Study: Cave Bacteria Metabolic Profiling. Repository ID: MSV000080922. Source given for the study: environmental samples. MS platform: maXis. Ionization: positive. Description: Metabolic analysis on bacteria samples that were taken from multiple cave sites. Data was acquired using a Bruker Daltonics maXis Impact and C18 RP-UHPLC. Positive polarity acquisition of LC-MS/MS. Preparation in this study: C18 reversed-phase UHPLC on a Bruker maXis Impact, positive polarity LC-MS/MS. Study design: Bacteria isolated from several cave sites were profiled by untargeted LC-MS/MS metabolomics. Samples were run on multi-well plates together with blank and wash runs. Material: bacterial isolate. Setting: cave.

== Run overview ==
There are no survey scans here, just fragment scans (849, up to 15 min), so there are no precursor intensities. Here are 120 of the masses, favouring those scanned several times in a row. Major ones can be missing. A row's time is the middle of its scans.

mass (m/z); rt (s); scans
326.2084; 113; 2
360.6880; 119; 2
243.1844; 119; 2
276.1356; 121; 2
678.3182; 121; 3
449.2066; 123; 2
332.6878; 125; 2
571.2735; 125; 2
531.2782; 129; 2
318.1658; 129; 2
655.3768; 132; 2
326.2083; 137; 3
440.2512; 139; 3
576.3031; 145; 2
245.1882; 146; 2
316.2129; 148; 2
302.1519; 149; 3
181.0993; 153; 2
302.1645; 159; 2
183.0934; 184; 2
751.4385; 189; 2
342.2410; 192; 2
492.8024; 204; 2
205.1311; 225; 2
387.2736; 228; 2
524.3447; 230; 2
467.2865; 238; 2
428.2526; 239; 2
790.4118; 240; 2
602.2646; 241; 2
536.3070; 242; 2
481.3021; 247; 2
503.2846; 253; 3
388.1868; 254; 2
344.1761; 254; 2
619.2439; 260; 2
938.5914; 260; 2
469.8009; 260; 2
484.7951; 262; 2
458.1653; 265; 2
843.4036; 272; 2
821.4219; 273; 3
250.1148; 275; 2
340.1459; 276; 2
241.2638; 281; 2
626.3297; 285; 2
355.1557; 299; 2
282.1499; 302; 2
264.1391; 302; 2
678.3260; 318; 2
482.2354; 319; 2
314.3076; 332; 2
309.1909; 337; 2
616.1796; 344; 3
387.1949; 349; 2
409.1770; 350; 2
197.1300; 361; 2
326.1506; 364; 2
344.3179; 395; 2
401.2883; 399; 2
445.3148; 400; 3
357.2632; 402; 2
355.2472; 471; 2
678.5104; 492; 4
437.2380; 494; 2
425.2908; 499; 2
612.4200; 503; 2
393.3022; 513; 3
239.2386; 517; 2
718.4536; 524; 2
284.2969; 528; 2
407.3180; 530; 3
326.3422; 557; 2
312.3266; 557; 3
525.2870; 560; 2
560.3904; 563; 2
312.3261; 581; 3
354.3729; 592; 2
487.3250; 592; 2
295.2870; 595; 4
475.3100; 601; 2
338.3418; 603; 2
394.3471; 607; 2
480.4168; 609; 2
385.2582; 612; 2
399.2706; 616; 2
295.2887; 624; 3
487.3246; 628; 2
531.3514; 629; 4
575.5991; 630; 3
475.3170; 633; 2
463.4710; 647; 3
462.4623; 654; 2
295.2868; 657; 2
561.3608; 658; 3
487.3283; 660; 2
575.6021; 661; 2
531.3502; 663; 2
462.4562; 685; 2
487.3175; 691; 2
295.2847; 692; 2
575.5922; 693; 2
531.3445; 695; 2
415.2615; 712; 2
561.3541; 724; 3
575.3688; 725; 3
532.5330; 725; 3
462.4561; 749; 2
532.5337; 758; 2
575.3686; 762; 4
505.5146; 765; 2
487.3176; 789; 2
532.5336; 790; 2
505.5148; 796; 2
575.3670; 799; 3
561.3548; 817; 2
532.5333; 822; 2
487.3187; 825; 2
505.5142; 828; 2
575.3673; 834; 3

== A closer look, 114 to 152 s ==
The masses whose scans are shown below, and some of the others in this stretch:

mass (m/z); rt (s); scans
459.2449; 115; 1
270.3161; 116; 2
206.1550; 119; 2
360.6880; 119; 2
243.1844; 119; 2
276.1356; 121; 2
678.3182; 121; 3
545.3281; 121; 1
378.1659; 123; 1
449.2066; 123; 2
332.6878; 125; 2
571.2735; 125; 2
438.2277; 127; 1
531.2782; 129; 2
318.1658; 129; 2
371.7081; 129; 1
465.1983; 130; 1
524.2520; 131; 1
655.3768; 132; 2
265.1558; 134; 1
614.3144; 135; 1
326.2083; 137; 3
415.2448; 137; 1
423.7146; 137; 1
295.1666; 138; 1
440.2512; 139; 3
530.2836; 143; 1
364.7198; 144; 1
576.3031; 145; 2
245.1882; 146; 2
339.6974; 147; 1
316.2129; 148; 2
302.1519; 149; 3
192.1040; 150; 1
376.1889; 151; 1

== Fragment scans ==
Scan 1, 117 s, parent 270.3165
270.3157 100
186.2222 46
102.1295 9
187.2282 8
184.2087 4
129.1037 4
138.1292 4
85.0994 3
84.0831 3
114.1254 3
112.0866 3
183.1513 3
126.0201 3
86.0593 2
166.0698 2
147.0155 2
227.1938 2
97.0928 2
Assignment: Tentative composition C18H40N+.
Fragment ions: 85.0994 C6H13+; 102.1295 C6H16N+; 186.2222 C12H28N+ loss of C6H12; 270.3157 C18H40N+ (precursor)

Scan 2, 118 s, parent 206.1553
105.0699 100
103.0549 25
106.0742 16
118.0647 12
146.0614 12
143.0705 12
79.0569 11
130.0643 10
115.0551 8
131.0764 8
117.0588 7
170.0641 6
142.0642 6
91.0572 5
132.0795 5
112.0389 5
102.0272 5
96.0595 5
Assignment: C13H20NO+; most likely C13H19NO as [M+H]+. No structure assigned.
Fragment ions: 103.0549 C8H7+; 105.0699 C8H9+; 118.0647 C8H8N+ loss of C5H12O; 132.0795 C9H10N+ loss of C4H10O

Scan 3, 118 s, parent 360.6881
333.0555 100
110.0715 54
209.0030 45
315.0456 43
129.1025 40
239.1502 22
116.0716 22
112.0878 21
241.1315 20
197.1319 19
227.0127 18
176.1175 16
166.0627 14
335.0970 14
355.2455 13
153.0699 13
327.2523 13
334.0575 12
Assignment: Small ions: 116.0716 C5H10NO2+. No formula scored well. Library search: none.

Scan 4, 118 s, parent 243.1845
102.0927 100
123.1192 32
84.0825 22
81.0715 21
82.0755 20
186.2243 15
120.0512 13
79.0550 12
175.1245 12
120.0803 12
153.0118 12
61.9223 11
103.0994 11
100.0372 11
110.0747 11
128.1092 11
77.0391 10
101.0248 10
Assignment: Small ions: 103.0994 C3H11N4+, 84.0825 C5H10N+, 81.0715 C6H9+, 79.0550 C6H7+. Possible markers: 84.0825 (lysine or pipecolate immonium). No formula scored well. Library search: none.

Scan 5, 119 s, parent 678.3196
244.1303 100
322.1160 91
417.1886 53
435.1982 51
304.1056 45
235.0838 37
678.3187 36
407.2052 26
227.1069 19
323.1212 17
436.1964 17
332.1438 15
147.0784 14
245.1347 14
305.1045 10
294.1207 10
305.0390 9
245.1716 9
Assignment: Tentative composition C29H44N9O10+.
Fragment ions: 227.1069 C15H15O2+; 245.1716 C9H21N6O2+; 678.3187 C29H44N9O10+ (precursor)

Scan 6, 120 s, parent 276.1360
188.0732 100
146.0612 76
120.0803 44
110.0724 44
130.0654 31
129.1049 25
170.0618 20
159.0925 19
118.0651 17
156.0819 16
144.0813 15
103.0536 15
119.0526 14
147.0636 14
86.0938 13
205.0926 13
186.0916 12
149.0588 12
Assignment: C14H18N3O3+; most likely C14H17N3O3 as [M+H]+. No structure assigned. Likely class: Carboxylic acids and derivatives.
Fragment ions: 103.0536 C8H7+; 110.0724 C5H8N3+; 118.0651 C8H8N+; 120.0803 C8H10N+; 130.0654 C9H8N+; 144.0813 C10H10N+; 146.0612 C9H8NO+; 149.0588 C9H9O2+; 156.0819 C11H10N+; 159.0925 C10H11N2+; 170.0618 C11H8NO+; 186.0916 C12H12NO+ loss of C2H6N2O2
Candidates for C14H17N3O3 [M+H]+, with the chance of each: Alanyl-tryptophan, CC(N)C(=O)NC(Cc1c[nH]c2ccccc12)C(=O)O 0.38; 2-(3-aminopropanoylamino)-3-(1H-indol-3-yl)propanoic acid, NCCC(=O)NC(Cc1c[nH]c2ccccc12)C(=O)O (in silico) 0.03; other 0.59

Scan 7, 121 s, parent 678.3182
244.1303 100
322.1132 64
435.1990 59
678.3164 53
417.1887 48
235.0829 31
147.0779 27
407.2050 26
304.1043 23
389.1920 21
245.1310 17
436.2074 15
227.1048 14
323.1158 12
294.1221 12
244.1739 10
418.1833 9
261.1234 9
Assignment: Tentative composition C29H44N9O10+.
Fragment ions: 147.0779 C5H11N2O3+; 678.3164 C29H44N9O10+ (precursor)

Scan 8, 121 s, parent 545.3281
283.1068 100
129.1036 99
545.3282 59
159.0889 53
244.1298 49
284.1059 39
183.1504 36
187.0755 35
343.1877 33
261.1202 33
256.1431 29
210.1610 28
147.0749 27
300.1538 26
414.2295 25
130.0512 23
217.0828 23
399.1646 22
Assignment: Tentative composition C24H45N6O8+. This ion alone may not settle the call.
Fragment ions: 129.1036 C6H13N2O+; 130.0512 C5H8NO3+; 159.0889 C5H11N4O2+; 183.1504 C10H19N2O+; 187.0755 C12H11O2+; 210.1610 C11H20N3O+; 244.1298 C10H18N3O4+; 261.1202 C9H17N4O5+; 545.3282 C24H45N6O8+ (precursor)

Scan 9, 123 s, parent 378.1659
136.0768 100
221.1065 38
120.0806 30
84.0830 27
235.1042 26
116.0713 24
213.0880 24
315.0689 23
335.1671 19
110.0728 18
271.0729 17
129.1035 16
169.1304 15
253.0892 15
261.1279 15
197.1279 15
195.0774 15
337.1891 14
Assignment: Small ions: 116.0713 C5H10NO2+. No formula scored well. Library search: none.

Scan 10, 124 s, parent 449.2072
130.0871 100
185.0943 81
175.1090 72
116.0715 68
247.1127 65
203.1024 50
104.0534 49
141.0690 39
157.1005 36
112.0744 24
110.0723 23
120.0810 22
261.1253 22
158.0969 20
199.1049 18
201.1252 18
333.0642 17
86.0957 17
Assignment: C18H33N4O7S+; most likely C18H32N4O7S as [M+H]+. No structure assigned.
Fragment ions: 86.0957 C5H12N+; 104.0534 C4H10NS+; 110.0723 C5H8N3+; 116.0715 C5H10NO2+; 120.0810 C8H10N+; 130.0871 C6H12NO2+; 141.0690 C11H9+; 157.1005 C12H13+; 158.0969 C11H12N+; 175.1090 C7H15N2O3+; 199.1049 C4H15N4O5+; 203.1024 C8H15N2O4+; 261.1253 C11H21N2O3S+
Candidates for C18H32N4O7S [M+H]+, with the chance of each: CSCCC(NC(=O)C(NC(=O)C(N)C(C)O)C(C)O)C(=O)N1CCCC1C(=O)O 0.38; other 0.62

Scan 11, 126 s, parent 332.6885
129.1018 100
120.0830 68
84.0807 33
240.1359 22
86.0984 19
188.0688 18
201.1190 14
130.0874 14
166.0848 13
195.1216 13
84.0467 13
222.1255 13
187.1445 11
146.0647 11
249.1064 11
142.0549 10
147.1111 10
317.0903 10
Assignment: Small ions: 86.0984 C5H12N+, 84.0807 C5H10N+. Possible markers: 86.0984 (leucine or isoleucine immonium), 84.0807 (lysine or pipecolate immonium). No formula scored well. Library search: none.

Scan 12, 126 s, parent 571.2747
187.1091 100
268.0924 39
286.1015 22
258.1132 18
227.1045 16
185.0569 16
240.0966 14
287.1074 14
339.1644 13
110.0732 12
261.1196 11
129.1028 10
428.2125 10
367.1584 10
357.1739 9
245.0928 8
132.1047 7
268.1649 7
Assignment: C24H39N6O10+; most likely C24H38N6O10 as [M+H]+. No structure assigned. This scan alone may not settle the call.
Fragment ions: 129.1028 C6H13N2O+; 187.1091 C8H15N2O3+; 245.0928 C13H13N2O3+; 258.1132 C15H16NO3+; 261.1196 C9H17N4O5+; 268.0924 C11H14N3O5+; 428.2125 C18H30N5O7+

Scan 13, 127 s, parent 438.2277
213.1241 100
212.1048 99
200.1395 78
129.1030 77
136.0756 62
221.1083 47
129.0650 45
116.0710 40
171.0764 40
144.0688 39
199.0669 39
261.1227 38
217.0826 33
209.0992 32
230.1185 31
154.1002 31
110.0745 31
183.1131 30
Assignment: Small ions: 116.0710 C5H10NO2+. No formula scored well. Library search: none.

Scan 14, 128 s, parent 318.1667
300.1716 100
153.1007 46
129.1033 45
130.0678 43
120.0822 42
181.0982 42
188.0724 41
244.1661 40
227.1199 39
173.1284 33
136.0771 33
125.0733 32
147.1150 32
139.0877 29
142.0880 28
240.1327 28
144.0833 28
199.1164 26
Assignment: C13H24N3O6+; most likely C13H23N3O6 as [M+H]+. No structure assigned. This scan alone may not settle the call.
Fragment ions: 120.0822 C8H10N+; 129.1033 C6H13N2O+; 136.0771 C8H10NO+; 139.0877 C7H11N2O+; 142.0880 C7H12NO2+; 147.1150 C11H15+; 153.1007 C8H13N2O+; 173.1284 C8H17N2O2+; 181.0982 C9H13N2O2+; 188.0724 C11H10NO2+; 240.1327 C11H18N3O3+ loss of C2H6O3; 244.1661 C11H22N3O3+ loss of C2H2O3

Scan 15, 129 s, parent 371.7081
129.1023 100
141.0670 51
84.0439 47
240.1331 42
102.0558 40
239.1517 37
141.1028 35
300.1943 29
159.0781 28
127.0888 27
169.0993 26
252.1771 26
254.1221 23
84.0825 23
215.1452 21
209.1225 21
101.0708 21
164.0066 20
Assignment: Small ions: 102.0558 C4H8NO2+, 101.0708 C4H9N2O+, 84.0825 C5H10N+. Possible markers: 84.0825 (lysine or pipecolate immonium). No formula scored well. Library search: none.

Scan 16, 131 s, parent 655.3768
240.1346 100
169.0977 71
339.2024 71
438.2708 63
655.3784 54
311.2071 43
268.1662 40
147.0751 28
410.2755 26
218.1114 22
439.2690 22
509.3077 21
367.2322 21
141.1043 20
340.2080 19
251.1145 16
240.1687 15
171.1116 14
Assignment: Small ions: 147.0751 C5H11N2O3+, 141.1043 C7H13N2O+. No formula scored well. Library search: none.

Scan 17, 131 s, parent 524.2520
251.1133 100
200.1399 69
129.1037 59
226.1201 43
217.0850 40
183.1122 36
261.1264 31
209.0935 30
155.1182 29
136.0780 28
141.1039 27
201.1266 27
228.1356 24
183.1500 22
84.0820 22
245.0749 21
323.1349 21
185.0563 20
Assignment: Small ions: 84.0820 C5H10N+. Possible markers: 84.0820 (lysine or pipecolate immonium). No formula scored well. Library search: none.

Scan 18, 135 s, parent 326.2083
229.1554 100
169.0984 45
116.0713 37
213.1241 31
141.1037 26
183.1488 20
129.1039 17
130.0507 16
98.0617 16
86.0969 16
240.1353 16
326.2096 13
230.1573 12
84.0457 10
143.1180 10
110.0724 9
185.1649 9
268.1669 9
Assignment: C16H28N3O4+; most likely C16H27N3O4 as [M+H]+. No structure assigned.
Fragment ions: 84.0457 C4H6NO+; 86.0969 C5H12N+; 98.0617 C5H8NO+; 110.0724 C5H8N3+; 116.0713 C5H10NO2+; 129.1039 C6H13N2O+; 130.0507 C5H8NO3+; 141.1037 C7H13N2O+; 143.1180 C7H15N2O+; 169.0984 C8H13N2O2+; 183.1488 C10H19N2O+; 185.1649 C10H21N2O+; 213.1241 C10H17N2O3+; 229.1554 C11H21N2O3+ loss of C5H7NO; 240.1353 C11H18N3O3+ loss of C5H10O; 268.1669 C13H22N3O3+ loss of C3H6O; 326.2096 C16H28N3O4+ (precursor)
Candidates for C16H27N3O4 [M+H]+, with the chance of each: Ile-Pro-Pro, CCC(C)C(N)C(=O)N1CCCC1C(=O)N1CCCC1C(=O)O 0.15; Leu-Pro-Pro, CC(C)CC(N)C(=O)N1CCCC1C(=O)N1CCCC1C(=O)O 0.05; Pro-Pro-Ile, CCC(C)C(NC(=O)C1CCCN1C(=O)C1CCCN1)C(=O)O 0.05; other 0.75

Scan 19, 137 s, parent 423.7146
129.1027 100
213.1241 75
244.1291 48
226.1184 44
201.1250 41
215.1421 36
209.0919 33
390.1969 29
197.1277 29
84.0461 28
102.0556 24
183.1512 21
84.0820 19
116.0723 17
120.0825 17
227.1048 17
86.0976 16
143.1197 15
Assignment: Small ions: 143.1197 C7H15N2O+, 116.0723 C5H10NO2+, 102.0556 C4H8NO2+, 86.0976 C5H12N+, 84.0820 C5H10N+, 84.0461 C4H6NO+. Possible markers: 86.0976 (leucine or isoleucine immonium), 84.0820 (lysine or pipecolate immonium), 84.0461 (glutamate or glutamine fragment). No formula scored well. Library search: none.

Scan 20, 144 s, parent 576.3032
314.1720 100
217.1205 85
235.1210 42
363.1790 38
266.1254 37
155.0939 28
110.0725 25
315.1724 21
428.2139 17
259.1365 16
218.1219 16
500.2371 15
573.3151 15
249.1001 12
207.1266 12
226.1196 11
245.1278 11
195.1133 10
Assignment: No formula scored well. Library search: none.

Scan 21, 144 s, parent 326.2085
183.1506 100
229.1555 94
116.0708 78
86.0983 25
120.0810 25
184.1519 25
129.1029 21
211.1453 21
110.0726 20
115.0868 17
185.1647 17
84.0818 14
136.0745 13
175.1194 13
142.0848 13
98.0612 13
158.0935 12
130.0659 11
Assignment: C16H28N3O4+; most likely C16H27N3O4 as [M+H]+. No structure assigned. This scan alone may not settle the call.
Fragment ions: 84.0818 C5H10N+; 86.0983 C5H12N+; 98.0612 C5H8NO+; 115.0868 C5H11N2O+; 116.0708 C5H10NO2+; 120.0810 C8H10N+; 129.1029 C6H13N2O+; 130.0659 C9H8N+; 136.0745 C8H10NO+; 142.0848 C7H12NO2+; 158.0935 C6H12N3O2+; 183.1506 C10H19N2O+; 185.1647 C10H21N2O+; 211.1453 C11H19N2O2+; 229.1555 C11H21N2O3+ loss of C5H7NO

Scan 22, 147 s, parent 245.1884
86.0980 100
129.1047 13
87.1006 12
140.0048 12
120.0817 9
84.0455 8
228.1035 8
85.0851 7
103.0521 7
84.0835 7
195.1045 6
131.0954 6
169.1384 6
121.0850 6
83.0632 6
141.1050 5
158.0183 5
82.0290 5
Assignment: C12H25N2O3+; most likely C12H24N2O3 as [M+H]+. No structure assigned. This scan alone may not settle the call.
Fragment ions: 82.0290 C4H4NO+; 84.0455 C4H6NO+; 86.0980 C5H12N+; 103.0521 C3H7N2O2+; 120.0817 C8H10N+; 121.0850 C5H13O3+

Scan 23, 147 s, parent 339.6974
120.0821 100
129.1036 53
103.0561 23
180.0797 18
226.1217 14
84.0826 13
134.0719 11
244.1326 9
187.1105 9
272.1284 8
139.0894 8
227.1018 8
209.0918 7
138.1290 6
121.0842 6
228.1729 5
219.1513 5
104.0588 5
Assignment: Small ions: 138.1290 C9H16N+, 84.0826 C5H10N+. No formula scored well. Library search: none.

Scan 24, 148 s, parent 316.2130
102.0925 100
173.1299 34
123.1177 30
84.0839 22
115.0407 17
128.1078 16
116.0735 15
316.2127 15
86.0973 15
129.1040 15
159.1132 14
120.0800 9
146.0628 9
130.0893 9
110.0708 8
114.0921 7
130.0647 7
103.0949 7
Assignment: C16H30NO5+; most likely C16H29NO5 as [M+H]+. No structure assigned. This scan alone may not settle the call.
Fragment ions: 86.0973 C5H12N+; 102.0925 C5H12NO+; 114.0921 C6H12NO+; 115.0407 C5H7O3+; 120.0800 C8H10N+; 123.1177 C9H15+; 128.1078 C7H14NO+; 130.0647 C9H8N+; 316.2127 C16H30NO5+ (precursor)
Candidates for C16H29NO5 [M+H]+, with the chance of each: COC(=O)CCC(=O)OCCN1C(C)(C)CC(O)CC1(C)C 0.31; C=C(CC(=O)OC)OOCCN1C(C)(C)CC(O)CC1(C)C 0.06; COC(=O)CCC(=O)OCCN1C(C)(C)CCC(O)C1(C)C 0.04; other 0.59

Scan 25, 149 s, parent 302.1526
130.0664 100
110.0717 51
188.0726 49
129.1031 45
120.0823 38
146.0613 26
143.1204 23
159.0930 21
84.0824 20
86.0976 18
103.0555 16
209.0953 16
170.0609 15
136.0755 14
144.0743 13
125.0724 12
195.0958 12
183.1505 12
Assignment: Small ions: 86.0976 C5H12N+, 84.0824 C5H10N+. Possible markers: 86.0976 (leucine or isoleucine immonium), 84.0824 (lysine or pipecolate immonium). Ranked ion formulas (unconfirmed): C13H24N3O3S+, score 0.15. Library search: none.

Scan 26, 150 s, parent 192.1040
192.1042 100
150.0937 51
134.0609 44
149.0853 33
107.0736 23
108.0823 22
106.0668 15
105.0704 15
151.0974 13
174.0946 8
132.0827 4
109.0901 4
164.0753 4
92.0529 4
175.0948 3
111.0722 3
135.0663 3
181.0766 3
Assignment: Composition C11H14NO2+; not identified further.
Fragment ions: 105.0704 C8H9+ loss of C3H5NO2; 106.0668 C7H8N+ loss of C4H6O2; 108.0823 C7H10N+ loss of C4H4O2; 132.0827 C9H10N+ loss of C2H4O2; 134.0609 C8H8NO+ loss of C3H6O; 192.1042 C11H14NO2+ (precursor)

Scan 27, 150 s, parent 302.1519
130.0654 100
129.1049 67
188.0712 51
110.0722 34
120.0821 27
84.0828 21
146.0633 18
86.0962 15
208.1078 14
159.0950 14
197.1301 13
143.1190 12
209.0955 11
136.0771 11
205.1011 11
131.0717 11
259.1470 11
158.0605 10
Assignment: Losses from the precursor: HNCO to 259.1470. Small ions: 86.0962 C5H12N+. Possible markers: 86.0962 (leucine or isoleucine immonium). No formula scored well. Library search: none.

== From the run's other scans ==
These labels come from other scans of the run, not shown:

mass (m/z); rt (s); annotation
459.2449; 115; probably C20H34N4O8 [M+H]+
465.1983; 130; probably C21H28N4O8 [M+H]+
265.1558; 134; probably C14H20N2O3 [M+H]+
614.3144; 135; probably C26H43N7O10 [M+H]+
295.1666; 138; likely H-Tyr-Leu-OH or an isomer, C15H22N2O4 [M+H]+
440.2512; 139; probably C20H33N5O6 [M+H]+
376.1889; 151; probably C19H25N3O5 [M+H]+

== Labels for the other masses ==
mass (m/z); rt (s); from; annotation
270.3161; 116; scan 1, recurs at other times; tentatively C18H40N+ (perhaps background, or a peak's tail)
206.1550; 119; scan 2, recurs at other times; probably C13H19NO [M+H]+ (perhaps background, or a peak's tail)
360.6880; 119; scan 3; no label
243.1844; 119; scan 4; no label
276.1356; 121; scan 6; probably C14H17N3O3 [M+H]+
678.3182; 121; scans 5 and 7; tentatively C29H44N9O10+
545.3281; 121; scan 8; tentatively C24H45N6O8+
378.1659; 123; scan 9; no label
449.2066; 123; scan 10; probably C18H32N4O7S [M+H]+
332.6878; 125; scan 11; no label
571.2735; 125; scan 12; probably C24H38N6O10 [M+H]+
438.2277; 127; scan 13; no label
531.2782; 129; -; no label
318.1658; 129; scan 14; probably C13H23N3O6 [M+H]+
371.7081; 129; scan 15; no label
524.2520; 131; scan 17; no label
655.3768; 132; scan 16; no label
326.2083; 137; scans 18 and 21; probably C16H27N3O4 [M+H]+
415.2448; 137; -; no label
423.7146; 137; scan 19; no label
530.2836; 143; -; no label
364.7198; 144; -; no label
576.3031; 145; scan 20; no label
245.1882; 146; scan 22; probably C12H24N2O3 [M+H]+
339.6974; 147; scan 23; no label
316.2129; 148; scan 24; probably C16H29NO5 [M+H]+
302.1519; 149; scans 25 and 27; no label
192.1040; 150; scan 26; C11H14NO2+